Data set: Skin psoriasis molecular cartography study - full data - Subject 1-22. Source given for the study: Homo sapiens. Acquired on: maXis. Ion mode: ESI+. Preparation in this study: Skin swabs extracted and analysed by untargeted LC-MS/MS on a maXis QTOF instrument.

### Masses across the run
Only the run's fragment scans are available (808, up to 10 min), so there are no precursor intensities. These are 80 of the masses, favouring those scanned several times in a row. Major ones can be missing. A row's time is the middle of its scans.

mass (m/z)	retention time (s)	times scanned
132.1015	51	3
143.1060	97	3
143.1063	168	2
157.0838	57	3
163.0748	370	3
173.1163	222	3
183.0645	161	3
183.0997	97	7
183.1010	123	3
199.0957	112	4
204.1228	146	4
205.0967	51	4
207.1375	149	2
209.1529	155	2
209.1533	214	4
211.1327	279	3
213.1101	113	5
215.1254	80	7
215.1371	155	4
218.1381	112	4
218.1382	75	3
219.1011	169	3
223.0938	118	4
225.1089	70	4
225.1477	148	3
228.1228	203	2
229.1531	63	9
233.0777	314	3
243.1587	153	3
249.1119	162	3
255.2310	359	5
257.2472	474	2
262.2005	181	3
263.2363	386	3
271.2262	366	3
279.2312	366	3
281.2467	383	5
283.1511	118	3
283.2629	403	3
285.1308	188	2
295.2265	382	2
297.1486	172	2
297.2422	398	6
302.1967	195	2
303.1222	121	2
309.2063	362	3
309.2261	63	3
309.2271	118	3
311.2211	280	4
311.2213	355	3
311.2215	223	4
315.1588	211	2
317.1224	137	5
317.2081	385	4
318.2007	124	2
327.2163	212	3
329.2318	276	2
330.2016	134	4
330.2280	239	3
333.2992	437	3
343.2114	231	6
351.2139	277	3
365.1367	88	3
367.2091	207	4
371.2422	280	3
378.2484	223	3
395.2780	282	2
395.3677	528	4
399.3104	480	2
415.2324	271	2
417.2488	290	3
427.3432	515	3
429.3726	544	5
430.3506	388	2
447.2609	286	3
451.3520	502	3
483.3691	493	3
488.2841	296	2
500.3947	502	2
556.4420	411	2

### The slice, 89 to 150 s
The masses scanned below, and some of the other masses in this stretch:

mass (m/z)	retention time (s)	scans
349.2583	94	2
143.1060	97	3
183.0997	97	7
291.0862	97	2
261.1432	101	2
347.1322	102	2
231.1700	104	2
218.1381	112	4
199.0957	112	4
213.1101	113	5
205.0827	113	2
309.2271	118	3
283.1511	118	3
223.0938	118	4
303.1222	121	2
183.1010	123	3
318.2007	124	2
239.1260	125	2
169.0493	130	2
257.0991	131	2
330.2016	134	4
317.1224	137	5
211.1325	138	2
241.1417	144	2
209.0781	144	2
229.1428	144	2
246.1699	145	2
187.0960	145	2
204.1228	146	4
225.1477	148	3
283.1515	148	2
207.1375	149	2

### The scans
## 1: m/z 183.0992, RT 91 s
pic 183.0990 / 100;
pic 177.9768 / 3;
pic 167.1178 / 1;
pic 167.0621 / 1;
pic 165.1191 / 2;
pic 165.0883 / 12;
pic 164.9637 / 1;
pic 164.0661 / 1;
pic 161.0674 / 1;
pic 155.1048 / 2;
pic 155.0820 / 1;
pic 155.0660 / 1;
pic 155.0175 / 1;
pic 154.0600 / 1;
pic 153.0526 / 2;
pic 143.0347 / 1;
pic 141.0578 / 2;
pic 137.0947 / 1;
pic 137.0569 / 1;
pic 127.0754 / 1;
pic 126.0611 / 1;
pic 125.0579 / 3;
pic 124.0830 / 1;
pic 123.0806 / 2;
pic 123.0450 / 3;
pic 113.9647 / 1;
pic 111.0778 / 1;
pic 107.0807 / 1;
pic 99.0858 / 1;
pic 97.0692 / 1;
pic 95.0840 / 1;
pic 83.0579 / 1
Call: Tentative composition C8H16NaO3+. (p = 0.69).
Structure candidates for C8H16O3 [M+Na]+, most likely first: 0.22 Ethyl 3-hydroxyhexanoate, CCCC(O)CC(=O)OCC | 0.78 not listed
Peak formulas, by exact mass: m/z 111.0778 C5H12NaO+ (loss of C3H4O2) | m/z 123.0806 C8H11O+ | m/z 125.0579 C5H10NaO2+ (loss of C3H6O) | m/z 127.0754 C7H11O2+ | m/z 137.0569 C6H10NaO2+ (loss of C2H6O) | m/z 153.0526 C6H10NaO3+ (loss of C2H6) | m/z 155.1048 C7H16NaO2+ (loss of CO) | m/z 165.0883 C8H14NaO2+ (loss of H2O) | m/z 183.0990 C8H16NaO3+ precursor

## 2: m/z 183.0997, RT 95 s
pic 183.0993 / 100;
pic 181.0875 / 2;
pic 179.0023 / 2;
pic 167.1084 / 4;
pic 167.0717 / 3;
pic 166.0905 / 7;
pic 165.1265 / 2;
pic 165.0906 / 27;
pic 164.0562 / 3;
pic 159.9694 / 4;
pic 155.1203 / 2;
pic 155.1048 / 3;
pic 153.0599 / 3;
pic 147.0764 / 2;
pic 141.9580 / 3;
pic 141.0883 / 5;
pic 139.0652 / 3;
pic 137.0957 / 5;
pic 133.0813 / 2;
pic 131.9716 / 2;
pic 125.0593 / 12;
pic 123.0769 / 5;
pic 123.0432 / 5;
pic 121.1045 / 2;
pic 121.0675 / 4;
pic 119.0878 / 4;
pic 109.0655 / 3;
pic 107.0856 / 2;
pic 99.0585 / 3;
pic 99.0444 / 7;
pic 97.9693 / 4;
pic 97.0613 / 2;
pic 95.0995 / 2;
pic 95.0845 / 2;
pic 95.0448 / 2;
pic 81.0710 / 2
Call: Tentative composition C6H11N6O+.

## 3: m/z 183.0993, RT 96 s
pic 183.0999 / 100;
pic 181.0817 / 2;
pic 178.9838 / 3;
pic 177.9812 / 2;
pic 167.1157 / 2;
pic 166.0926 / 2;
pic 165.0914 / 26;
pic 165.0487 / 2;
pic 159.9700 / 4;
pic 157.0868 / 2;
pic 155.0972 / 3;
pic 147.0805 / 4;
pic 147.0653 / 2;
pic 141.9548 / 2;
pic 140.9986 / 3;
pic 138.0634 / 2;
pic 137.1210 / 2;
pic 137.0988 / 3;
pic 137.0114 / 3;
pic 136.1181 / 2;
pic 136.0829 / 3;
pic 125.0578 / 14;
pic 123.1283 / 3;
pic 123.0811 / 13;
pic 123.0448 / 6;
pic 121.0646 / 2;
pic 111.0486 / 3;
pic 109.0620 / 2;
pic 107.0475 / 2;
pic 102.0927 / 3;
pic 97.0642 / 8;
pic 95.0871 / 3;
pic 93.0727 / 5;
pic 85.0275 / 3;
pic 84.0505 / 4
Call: Tentative composition C6H11N6O+.

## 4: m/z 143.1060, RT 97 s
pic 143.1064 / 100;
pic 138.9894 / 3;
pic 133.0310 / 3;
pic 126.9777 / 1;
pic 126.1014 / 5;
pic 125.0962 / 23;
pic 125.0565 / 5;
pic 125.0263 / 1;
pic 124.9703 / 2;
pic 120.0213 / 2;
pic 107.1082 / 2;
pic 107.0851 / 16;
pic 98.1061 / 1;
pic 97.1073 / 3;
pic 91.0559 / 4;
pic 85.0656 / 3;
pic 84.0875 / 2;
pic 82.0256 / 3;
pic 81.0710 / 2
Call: C8H15O2+; most likely C8H14O2 as [M+H]+. No structure assigned. (p = 0.89).
Structure candidates for C8H14O2 [M+H]+, most likely first: 0.07 gamma-Octanolactone, CCCCC1CCC(=O)O1 | 0.04 9-oxabicyclo[3.3.1]nonan-2-ol, OC1CCC2CCCC1O2 | 0.89 not listed
Peak formulas, by exact mass: m/z 85.0656 C5H9O+ (loss of C3H6O) | m/z 107.0851 C8H11+ (loss of 2 H2O) | m/z 125.0962 C8H13O+ (loss of H2O) | m/z 143.1064 C8H15O2+ precursor

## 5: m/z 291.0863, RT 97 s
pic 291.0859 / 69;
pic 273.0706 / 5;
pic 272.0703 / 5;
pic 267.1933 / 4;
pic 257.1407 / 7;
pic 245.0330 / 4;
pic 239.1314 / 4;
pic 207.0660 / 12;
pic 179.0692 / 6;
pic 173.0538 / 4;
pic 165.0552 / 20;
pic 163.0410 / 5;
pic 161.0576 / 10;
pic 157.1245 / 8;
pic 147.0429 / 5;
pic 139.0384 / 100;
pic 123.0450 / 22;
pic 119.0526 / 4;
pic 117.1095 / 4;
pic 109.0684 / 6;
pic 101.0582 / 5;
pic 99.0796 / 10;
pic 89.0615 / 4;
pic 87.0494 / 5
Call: [M+H]+ of C15H14O6; a weak lead is epicatechin, Oc1cc(O)c2c(c1)OC(c1ccc(O)c(O)c1)C(O)C2 or something close to it. (p = 0.55). Likely class: Flavonoids.
Structure candidates for C15H14O6 [M+H]+, most likely first: 0.30 epicatechin, Oc1cc(O)c2c(c1)OC(c1ccc(O)c(O)c1)C(O)C2 | 0.04 O=C1C=CC(C2Oc3cc(O)cc(O)c3CC2O)CC1=O | 0.04 3`,4,4`,5,7-Pentahydroxyflavan, Oc1cc(O)c2c(c1)OC(c1ccc(O)c(O)c1)CC2O | 0.62 not listed
Peak formulas, by exact mass: m/z 123.0450 C7H7O2+ | m/z 139.0384 C7H7O3+ | m/z 147.0429 C9H7O2+ | m/z 165.0552 C9H9O3+ | m/z 179.0692 C10H11O3+ | m/z 207.0660 C11H11O4+ (loss of C4H4O2) | m/z 291.0859 C15H15O6+ precursor

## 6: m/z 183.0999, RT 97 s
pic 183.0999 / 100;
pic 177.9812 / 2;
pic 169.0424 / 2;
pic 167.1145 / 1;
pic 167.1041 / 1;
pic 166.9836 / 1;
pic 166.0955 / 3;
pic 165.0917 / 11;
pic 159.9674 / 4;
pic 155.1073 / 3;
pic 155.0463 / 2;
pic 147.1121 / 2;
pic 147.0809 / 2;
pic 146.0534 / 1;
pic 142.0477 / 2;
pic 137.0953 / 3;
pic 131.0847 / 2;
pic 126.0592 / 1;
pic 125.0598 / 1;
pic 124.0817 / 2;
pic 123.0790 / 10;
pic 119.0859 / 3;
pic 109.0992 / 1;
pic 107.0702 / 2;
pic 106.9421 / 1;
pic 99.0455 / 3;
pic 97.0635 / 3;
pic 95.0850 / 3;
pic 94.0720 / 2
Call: C10H15O3+; most likely C10H14O3 as [M+H]+. No structure assigned. A better scan would help confirm this. (p = 0.77).
Peak formulas, by exact mass: m/z 95.0850 C7H11+ (loss of C3H4O3) | m/z 97.0635 C6H9O+ (loss of C4H6O2) | m/z 107.0702 C4H11O3+ (loss of C6H4) | m/z 119.0859 C9H11+ (loss of CH2O2 + H2O) | m/z 123.0790 C8H11O+ (loss of C2H4O2) | m/z 125.0598 C7H9O2+ (loss of C3H6O) | m/z 137.0953 C9H13O+ (loss of CH2O2) | m/z 147.0809 C10H11O+ (loss of 2 H2O) | m/z 155.1073 C9H15O2+ (loss of CO) | m/z 165.0917 C10H13O2+ (loss of H2O) | m/z 183.0999 C10H15O3+ precursor

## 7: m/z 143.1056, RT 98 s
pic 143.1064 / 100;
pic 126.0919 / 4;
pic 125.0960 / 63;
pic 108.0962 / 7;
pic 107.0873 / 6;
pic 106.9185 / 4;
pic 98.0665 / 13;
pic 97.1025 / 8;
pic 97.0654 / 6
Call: C8H15O2+; most likely C8H14O2 as [M+H]+. No structure assigned. A better scan would help confirm this. (p = 0.86).
Structure candidates for C8H14O2 [M+H]+, most likely first: 0.08 gamma-Octanolactone, CCCCC1CCC(=O)O1 | 0.03 3,6-Octanedione, CCC(=O)CCC(=O)CC | 0.03 6-methylheptane-2,5-dione, CC(=O)CCC(=O)C(C)C | 0.03 3-methylheptane-2,6-dione, CC(=O)CCC(C)C(C)=O | 0.03 2,5-Octanedione, CCCC(=O)CCC(C)=O | 0.80 not listed
Peak formulas, by exact mass: m/z 97.0654 C6H9O+ (loss of C2H6O) | m/z 125.0960 C8H13O+ (loss of H2O) | m/z 143.1064 C8H15O2+ precursor

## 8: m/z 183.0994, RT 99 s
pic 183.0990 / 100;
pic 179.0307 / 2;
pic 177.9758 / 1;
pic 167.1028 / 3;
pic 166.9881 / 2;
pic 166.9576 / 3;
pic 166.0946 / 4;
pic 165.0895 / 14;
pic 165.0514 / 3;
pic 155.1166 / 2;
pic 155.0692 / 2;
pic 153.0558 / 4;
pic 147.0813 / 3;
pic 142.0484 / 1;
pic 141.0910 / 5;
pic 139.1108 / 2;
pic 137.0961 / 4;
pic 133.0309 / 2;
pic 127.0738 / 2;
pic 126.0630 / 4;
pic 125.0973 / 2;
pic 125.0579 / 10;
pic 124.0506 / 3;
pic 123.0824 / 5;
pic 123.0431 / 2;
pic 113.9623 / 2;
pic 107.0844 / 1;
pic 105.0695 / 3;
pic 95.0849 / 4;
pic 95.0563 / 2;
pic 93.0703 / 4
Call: Tentative composition C6H11N6O+. A better scan would help confirm this.

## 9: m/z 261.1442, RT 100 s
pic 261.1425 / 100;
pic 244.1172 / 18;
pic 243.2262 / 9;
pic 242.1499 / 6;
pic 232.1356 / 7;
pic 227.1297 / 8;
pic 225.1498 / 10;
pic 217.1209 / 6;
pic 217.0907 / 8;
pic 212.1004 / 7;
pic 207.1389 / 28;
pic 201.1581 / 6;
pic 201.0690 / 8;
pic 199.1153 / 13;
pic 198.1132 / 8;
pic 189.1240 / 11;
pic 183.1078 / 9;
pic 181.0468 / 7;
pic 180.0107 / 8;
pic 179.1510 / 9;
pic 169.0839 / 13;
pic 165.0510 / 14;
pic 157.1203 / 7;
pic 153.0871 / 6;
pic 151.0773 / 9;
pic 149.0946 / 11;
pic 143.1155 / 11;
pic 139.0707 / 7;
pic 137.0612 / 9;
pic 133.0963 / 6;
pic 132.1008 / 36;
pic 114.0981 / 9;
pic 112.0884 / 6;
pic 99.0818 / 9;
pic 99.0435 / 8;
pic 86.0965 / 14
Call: C11H21N2O5+; most likely C11H20N2O5 as [M+H]+. No structure assigned.

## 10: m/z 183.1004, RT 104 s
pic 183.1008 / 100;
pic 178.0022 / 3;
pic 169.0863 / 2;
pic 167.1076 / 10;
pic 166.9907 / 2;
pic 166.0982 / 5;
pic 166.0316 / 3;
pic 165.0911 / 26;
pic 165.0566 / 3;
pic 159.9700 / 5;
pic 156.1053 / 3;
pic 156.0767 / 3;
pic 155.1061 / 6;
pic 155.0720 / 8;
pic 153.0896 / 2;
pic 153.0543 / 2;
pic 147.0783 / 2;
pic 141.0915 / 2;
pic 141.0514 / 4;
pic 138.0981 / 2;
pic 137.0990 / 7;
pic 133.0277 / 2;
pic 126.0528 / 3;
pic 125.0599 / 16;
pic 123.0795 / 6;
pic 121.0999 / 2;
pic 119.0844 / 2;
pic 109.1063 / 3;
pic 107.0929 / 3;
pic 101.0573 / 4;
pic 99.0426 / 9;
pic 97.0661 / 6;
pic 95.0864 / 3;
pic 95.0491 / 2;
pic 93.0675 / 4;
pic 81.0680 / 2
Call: C10H15O3+; most likely C10H14O3 as [M+H]+. No structure assigned. A better scan would help confirm this. (p = 0.84).
Peak formulas, by exact mass: m/z 95.0491 C6H7O+ (loss of C4H8O2) | m/z 95.0864 C7H11+ (loss of C3H4O3) | m/z 99.0426 C5H7O2+ (loss of C5H8O) | m/z 119.0844 C9H11+ (loss of CH2O2 + H2O) | m/z 121.0999 C9H13+ (loss of CH2O3) | m/z 123.0795 C8H11O+ (loss of C2H4O2) | m/z 125.0599 C7H9O2+ (loss of C3H6O) | m/z 141.0915 C8H13O2+ (loss of C2H2O) | m/z 153.0543 C8H9O3+ (loss of C2H6) | m/z 153.0896 C9H13O2+ (loss of CH2O) | m/z 155.1061 C9H15O2+ (loss of CO) | m/z 165.0911 C10H13O2+ (loss of H2O) | m/z 166.0982 C10H14O2+• | m/z 169.0863 C9H13O3+ (loss of CH2) | m/z 183.1008 C10H15O3+ precursor

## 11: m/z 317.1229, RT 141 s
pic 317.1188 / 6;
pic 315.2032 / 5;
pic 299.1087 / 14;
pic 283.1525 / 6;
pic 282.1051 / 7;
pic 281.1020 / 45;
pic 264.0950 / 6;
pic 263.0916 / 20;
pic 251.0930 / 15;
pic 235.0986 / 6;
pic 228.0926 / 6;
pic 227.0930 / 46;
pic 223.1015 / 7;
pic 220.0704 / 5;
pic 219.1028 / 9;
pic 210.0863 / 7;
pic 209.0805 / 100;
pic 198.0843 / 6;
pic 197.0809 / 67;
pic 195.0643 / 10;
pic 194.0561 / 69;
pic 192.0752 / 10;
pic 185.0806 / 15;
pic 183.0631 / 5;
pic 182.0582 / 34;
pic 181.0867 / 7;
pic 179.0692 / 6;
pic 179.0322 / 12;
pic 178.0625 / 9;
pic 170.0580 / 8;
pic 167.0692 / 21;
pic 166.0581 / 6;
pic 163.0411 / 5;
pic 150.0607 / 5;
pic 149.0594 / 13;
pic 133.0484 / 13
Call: C14H21O8+; most likely C14H20O8 as [M+H]+. No structure assigned. (p = 0.99).
Peak formulas, by exact mass: m/z 133.0484 C5H9O4+ | m/z 149.0594 C9H9O2+ | m/z 167.0692 C9H11O3+ | m/z 179.0692 C10H11O3+ | m/z 181.0867 C10H13O3+ | m/z 182.0582 C9H10O4+• | m/z 185.0806 C9H13O4+ | m/z 194.0561 C10H10O4+• | m/z 195.0643 C10H11O4+ | m/z 197.0809 C10H13O4+ | m/z 209.0805 C11H13O4+ | m/z 219.1028 C13H15O3+ | m/z 263.0916 C14H15O5+ (loss of 3 H2O) | m/z 281.1020 C14H17O6+ (loss of 2 H2O) | m/z 317.1188 C14H21O8+ precursor

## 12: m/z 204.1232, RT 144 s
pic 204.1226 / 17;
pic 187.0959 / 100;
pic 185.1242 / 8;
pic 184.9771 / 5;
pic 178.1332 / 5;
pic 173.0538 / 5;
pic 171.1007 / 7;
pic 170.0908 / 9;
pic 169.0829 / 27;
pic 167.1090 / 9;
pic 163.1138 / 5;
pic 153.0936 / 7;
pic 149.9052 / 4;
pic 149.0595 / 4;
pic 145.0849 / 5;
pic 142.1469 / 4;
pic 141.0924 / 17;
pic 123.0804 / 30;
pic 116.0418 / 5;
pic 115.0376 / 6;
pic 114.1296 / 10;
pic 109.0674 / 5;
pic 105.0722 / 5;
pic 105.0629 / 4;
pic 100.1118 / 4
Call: Composition C9H18NO4+; not identified further. (p = 0.99).
Peak formulas, by exact mass: m/z 100.1118 C6H14N+ | m/z 115.0376 C5H7O3+ (loss of C4H11NO) | m/z 123.0804 C8H11O+ | m/z 145.0849 C7H13O3+ (loss of C2H5NO) | m/z 187.0959 C9H15O4+ (loss of NH3) | m/z 204.1226 C9H18NO4+ precursor

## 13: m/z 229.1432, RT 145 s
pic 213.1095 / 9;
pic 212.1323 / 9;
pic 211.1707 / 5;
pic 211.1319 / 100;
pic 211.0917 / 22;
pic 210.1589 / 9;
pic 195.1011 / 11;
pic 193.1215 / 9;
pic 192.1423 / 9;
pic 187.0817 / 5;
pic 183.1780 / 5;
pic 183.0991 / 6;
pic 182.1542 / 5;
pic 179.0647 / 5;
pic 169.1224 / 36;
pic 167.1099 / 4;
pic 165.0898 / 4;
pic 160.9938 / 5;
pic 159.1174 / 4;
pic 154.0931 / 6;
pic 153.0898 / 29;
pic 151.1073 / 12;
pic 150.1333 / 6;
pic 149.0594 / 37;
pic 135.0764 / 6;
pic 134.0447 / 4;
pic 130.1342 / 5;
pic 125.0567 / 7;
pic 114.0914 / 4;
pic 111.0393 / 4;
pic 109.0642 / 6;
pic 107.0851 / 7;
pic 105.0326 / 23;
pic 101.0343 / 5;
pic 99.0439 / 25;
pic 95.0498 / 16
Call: Composition C12H21O4+; not identified further. (p = 1.00).
Peak formulas, by exact mass: m/z 95.0498 C6H7O+ | m/z 99.0439 C5H7O2+ | m/z 105.0326 C7H5O+ | m/z 107.0851 C8H11+ | m/z 109.0642 C7H9O+ | m/z 149.0594 C9H9O2+ | m/z 153.0898 C9H13O2+ (loss of C3H8O2) | m/z 165.0898 C10H13O2+ | m/z 169.1224 C10H17O2+ (loss of C2H4O2) | m/z 193.1215 C12H17O2+ (loss of 2 H2O) | m/z 195.1011 C11H15O3+ | m/z 211.1319 C12H19O3+ (loss of H2O)

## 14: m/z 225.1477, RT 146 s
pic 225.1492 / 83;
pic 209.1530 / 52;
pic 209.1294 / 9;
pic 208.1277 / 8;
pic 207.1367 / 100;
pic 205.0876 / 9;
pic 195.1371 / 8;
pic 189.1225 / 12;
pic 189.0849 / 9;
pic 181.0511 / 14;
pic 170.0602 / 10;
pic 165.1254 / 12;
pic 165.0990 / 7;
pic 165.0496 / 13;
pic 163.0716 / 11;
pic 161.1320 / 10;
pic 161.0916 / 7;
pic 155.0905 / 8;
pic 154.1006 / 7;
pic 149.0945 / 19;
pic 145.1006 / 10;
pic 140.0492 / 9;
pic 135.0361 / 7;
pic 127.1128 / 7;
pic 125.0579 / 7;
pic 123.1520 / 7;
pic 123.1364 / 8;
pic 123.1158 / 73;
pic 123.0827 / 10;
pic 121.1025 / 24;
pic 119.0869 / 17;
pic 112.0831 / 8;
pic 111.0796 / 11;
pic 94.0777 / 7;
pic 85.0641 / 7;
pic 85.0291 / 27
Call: Composition C13H21O3+; not identified further. (p = 0.98).
Structure candidates for C13H20O3 [M+H]+, most likely first: 0.10 CC(=O)C=CC12OC1(C)CC(O)CC2(C)C | 0.05 5-acetyl-1,2,2-trimethyl-6-oxabicyclo[3.2.2]nonan-7-one, CC(=O)C12CCC(C)(C)C(C)(CC1)C(=O)O2 | 0.85 not listed
Peak formulas, by exact mass: m/z 85.0291 C4H5O2+ | m/z 85.0641 C5H9O+ | m/z 111.0796 C7H11O+ | m/z 123.1158 C9H15+ | m/z 145.1006 C11H13+ | m/z 149.0945 C10H13O+ (loss of C3H8O2) | m/z 161.1320 C12H17+ (loss of CH2O2 + H2O) | m/z 195.1371 C12H19O2+ (loss of CH2O) | m/z 207.1367 C13H19O2+ (loss of H2O) | m/z 225.1492 C13H21O3+ precursor

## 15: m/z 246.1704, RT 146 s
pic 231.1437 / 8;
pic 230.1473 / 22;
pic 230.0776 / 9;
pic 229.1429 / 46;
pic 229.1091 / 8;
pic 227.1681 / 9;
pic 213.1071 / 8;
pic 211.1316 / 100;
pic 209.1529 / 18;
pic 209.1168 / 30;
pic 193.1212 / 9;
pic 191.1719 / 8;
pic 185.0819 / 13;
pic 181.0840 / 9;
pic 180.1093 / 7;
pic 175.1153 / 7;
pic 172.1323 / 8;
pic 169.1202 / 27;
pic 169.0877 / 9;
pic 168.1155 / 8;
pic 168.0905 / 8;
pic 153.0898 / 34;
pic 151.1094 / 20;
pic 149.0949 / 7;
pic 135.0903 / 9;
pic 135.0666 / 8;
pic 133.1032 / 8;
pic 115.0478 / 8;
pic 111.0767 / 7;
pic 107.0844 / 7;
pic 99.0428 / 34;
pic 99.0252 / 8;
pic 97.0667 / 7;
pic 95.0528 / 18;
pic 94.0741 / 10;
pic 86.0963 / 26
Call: Composition C12H24NO4+; not identified further. (p = 1.00).
Peak formulas, by exact mass: m/z 99.0428 C5H7O2+ | m/z 107.0844 C8H11+ | m/z 149.0949 C10H13O+ | m/z 153.0898 C9H13O2+ | m/z 172.1323 C9H18NO2+ (loss of C3H6O2) | m/z 193.1212 C12H17O2+ (loss of 2 H2O + NH3) | m/z 211.1316 C12H19O3+ (loss of H2O + NH3) | m/z 229.1429 C12H21O4+ (loss of NH3)

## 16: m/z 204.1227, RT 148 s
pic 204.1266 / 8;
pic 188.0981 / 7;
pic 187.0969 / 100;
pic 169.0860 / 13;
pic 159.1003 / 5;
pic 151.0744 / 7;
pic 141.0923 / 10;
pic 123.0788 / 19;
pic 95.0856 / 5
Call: C9H18NO4+; most likely C9H14O4 as [M+NH4]+. No structure assigned. (p = 0.96).
Structure candidates for C9H14O4 [M+NH4]+, most likely first: 0.12 5-(2-Methylpropyl)tetrahydro-2-oxo-3-furancarboxylic acid, CC(C)CC1CC(C(=O)O)C(=O)O1 | 0.05 5-Butyltetrahydro-2-oxo-3-furancarboxylic acid, CCCCC1CC(C(=O)O)C(=O)O1 | 0.03 3-(Carboxymethyl)-2,2-dimethylcyclobutanecarboxylic acid, CC1(C)C(CC(=O)O)CC1C(=O)O | 0.03 4-butyl-5-oxooxolane-2-carboxylic acid, CCCCC1CC(C(=O)O)OC1=O | 0.77 not listed
Peak formulas, by exact mass: m/z 95.0856 C7H11+ | m/z 151.0744 C9H11O2+ (loss of 2 H2O + NH3) | m/z 159.1003 C8H15O3+ (loss of CH3NO) | m/z 169.0860 C9H13O3+ (loss of H2O + NH3) | m/z 187.0969 C9H15O4+ (loss of NH3)

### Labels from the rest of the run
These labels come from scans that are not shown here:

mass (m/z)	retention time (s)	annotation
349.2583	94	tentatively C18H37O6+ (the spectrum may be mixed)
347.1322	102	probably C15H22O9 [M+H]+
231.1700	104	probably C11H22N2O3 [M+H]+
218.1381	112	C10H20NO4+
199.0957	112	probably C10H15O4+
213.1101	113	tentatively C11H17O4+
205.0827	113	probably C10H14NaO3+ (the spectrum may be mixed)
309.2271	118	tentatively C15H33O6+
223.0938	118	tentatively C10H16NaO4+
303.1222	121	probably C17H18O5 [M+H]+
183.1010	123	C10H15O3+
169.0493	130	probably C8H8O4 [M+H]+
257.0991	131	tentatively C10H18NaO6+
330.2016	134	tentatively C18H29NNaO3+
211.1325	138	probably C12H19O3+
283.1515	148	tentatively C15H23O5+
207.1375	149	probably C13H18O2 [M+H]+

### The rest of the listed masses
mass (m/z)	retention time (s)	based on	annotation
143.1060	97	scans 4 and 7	probably C8H14O2 [M+H]+
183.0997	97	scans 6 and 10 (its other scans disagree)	probably C10H14O3 [M+H]+
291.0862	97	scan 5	tentatively epicatechin or an isomer, C15H14O6 [M+H]+
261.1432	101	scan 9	probably C11H20N2O5 [M+H]+
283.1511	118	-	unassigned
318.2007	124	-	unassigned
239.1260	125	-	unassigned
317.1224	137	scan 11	probably C14H20O8 [M+H]+
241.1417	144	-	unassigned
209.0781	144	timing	probably [M+Na]+ of the molecule that gives 204.1228 (C9H14O4)
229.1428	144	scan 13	C12H21O4+
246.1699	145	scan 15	C12H24NO4+
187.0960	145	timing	probably [M+H]+ of the molecule that gives 204.1228 (C9H14O4)
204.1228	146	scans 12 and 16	probably C9H14O4 [M+NH4]+
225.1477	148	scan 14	C13H21O3+

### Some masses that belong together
- At 146 s, 3 masses probably come from one molecule, C9H14O4: 204.1228 [M+NH4]+, 187.0960 [M+H]+ and 209.0781 [M+Na]+.